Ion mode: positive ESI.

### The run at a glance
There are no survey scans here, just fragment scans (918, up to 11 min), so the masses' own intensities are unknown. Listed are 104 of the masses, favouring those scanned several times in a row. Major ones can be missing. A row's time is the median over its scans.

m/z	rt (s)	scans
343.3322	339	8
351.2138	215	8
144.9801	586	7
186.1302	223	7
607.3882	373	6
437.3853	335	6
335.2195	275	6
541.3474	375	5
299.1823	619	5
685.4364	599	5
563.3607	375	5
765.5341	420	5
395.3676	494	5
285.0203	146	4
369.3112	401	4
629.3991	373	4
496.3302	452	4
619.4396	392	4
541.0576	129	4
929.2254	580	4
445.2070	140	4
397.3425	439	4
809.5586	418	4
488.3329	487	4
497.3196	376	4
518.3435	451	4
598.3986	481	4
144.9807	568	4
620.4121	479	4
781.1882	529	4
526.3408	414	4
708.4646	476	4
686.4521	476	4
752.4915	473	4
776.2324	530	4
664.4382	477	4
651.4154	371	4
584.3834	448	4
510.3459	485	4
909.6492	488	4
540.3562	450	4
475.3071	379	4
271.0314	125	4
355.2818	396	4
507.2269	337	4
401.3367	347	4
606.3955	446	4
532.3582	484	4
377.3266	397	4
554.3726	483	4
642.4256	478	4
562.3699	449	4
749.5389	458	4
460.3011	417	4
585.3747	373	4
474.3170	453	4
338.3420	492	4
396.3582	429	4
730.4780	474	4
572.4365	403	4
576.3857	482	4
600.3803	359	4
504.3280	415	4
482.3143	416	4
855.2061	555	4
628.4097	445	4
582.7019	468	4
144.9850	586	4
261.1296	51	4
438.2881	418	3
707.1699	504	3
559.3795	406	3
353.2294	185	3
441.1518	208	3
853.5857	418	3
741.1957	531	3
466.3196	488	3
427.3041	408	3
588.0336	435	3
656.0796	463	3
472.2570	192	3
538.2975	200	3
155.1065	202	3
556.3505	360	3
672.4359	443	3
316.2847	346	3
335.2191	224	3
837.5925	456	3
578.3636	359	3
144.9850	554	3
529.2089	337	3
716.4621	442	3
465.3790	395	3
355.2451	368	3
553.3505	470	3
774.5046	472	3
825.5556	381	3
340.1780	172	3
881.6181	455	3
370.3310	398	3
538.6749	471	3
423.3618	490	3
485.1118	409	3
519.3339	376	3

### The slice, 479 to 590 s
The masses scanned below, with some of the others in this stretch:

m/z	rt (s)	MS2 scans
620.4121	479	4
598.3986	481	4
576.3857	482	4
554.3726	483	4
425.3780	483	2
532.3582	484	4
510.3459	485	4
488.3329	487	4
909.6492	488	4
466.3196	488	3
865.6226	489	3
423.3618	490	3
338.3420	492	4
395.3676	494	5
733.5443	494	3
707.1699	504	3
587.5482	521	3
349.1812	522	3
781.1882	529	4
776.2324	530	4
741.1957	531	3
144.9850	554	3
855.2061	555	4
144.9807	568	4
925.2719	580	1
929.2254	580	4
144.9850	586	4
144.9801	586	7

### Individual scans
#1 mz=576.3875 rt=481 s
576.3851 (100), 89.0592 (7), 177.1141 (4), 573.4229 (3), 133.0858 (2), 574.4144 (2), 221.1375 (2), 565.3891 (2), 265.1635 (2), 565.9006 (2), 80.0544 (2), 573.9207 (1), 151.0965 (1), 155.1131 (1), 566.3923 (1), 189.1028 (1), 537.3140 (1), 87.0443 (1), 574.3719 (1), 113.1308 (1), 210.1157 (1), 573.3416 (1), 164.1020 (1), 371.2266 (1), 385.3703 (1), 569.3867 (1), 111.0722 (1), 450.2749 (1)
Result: Small ions: 133.0858 C6H13O3+, 89.0592 C4H9O2+, 87.0443 C4H7O2+. Often a marker: 133.0858 (polyethylene glycol unit), 89.0592 (polyethylene glycol unit); isomers are possible. Formula: undetermined. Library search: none.

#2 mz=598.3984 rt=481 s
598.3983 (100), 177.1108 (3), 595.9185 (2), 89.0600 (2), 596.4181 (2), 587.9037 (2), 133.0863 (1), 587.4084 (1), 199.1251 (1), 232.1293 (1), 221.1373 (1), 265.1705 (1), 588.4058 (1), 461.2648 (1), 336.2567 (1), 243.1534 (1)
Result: Small ions: 133.0863 C6H13O3+, 89.0600 C4H9O2+. Often a marker: 133.0863 (polyethylene glycol unit), 89.0600 (polyethylene glycol unit); isomers are possible. Formula: undetermined. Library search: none.

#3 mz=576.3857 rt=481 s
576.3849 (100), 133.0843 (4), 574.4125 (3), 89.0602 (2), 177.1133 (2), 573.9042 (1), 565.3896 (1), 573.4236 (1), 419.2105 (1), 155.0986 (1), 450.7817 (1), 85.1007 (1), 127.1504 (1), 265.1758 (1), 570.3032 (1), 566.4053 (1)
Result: Small ions: 89.0602 C4H9O2+, 85.1007 C6H13+. Often a marker: 89.0602 (polyethylene glycol unit); isomers are possible. Formula: undetermined. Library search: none.

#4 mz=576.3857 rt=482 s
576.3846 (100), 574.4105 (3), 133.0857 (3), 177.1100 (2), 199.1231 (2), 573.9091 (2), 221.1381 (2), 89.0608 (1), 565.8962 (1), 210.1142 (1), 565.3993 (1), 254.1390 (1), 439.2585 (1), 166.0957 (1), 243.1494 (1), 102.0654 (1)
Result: Small ions: 133.0857 C6H13O3+, 102.0654 C3H8N3O+. Often a marker: 133.0857 (polyethylene glycol unit); isomers are possible. Formula: undetermined. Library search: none.

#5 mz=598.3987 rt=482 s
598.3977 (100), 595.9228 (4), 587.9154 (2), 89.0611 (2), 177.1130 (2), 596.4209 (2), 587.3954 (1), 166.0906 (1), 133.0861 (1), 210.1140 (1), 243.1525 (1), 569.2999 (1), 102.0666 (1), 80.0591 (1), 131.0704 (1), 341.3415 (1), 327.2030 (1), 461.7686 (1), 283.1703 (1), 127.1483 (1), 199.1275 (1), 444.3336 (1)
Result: Small ions: 133.0861 C6H13O3+, 131.0704 C6H11O3+, 127.1483 C9H19+. Often a marker: 133.0861 (polyethylene glycol unit); isomers are possible. Formula: undetermined. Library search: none.

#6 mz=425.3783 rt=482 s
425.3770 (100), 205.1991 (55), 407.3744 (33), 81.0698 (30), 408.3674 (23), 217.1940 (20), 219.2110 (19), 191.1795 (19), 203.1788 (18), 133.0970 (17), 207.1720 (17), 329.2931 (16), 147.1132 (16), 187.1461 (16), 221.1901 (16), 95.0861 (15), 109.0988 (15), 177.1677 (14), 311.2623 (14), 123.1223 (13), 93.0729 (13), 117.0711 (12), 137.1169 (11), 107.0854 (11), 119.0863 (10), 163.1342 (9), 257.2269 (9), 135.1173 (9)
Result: Ion formula C30H49O+; adduct and structure open. Much of the strong signal is not assigned to this ion.

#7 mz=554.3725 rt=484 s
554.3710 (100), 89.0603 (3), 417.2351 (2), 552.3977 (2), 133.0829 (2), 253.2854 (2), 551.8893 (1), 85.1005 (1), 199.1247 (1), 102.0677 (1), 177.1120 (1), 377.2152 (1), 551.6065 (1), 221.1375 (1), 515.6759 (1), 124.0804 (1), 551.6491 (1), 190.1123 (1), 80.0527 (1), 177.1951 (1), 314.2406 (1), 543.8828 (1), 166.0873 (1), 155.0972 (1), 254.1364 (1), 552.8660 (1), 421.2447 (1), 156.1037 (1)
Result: Small ions: 89.0603 C4H9O2+, 85.1005 C6H13+. Often a marker: 89.0603 (polyethylene glycol unit); isomers are possible. Formula: undetermined. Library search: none.

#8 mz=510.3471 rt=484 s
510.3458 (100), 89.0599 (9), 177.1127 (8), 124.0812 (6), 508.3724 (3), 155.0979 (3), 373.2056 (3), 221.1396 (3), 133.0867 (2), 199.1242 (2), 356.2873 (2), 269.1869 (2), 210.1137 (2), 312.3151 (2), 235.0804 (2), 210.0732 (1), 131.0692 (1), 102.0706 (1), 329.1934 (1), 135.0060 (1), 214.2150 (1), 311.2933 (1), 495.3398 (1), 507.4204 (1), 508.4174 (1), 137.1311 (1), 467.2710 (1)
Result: Tentative composition C25H54NO5P2+. A better scan would help confirm this.

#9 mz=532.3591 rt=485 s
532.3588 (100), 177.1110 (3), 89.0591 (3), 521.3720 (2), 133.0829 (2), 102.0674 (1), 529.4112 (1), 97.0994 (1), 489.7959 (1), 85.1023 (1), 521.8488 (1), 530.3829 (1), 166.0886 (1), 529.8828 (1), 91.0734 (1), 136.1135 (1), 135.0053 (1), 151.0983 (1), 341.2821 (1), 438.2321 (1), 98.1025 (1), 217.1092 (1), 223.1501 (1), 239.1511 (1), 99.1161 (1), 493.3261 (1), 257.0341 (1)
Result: Small ions: 99.1161 C7H15+, 89.0591 C4H9O2+. Often a marker: 89.0591 (polyethylene glycol unit); isomers are possible. Formula: undetermined. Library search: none.

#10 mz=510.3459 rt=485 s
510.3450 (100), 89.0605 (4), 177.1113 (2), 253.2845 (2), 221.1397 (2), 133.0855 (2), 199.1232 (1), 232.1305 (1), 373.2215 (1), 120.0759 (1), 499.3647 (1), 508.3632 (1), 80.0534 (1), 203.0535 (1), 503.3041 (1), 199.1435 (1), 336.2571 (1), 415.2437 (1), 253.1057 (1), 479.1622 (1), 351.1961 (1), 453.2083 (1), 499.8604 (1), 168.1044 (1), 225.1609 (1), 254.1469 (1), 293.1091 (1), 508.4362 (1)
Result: Tentative composition C25H54NO5P2+. A better scan would help confirm this.

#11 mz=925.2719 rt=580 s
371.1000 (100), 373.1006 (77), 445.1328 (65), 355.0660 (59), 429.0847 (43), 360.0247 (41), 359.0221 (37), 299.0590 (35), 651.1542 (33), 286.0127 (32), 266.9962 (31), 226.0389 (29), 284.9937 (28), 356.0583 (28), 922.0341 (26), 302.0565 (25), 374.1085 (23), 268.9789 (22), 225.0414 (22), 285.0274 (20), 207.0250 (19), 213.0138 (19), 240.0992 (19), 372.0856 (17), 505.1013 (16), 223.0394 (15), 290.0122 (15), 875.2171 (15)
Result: Reads as siloxane background ion. A better scan would help confirm this. Confidence 0.93.

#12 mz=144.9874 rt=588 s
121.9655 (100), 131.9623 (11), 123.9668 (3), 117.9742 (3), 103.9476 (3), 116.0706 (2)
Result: Reads as inorganic or metal-containing ion. A better scan would help confirm this. Confidence 0.78.

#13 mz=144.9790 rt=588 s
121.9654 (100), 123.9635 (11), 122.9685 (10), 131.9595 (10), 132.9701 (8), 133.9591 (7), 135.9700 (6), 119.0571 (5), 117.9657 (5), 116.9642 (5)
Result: Reads as inorganic or metal-containing ion. Confidence 0.80.

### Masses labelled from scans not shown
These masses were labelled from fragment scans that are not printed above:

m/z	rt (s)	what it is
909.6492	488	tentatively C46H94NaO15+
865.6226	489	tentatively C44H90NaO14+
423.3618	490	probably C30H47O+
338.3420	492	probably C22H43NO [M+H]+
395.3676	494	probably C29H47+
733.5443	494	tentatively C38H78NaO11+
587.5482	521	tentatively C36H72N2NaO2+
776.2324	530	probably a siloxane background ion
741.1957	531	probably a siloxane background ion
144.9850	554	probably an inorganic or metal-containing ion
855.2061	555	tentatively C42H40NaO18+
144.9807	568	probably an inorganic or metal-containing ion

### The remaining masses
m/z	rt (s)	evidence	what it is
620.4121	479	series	likely an ethoxylated polymer, in a series with steps of C2H4O
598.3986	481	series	likely an ethoxylated polymer, in a series with steps of C2H4O
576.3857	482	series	likely an ethoxylated polymer, in a series with steps of C2H4O
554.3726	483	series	likely an ethoxylated polymer, in a series with steps of C2H4O
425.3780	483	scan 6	probably C30H49O+ (the spectrum may be mixed)
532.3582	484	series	likely an ethoxylated polymer, in a series with steps of C2H4O
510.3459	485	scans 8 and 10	tentatively C25H54NO5P2+, in a PEG-type series, so probably a contaminant
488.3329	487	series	likely an ethoxylated polymer, in a series with steps of C2H4O
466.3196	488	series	likely an ethoxylated polymer, in a series with steps of C2H4O
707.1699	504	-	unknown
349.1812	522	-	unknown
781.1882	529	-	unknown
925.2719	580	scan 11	probably a siloxane background ion
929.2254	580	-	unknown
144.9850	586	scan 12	probably an inorganic or metal-containing ion
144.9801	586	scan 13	probably an inorganic or metal-containing ion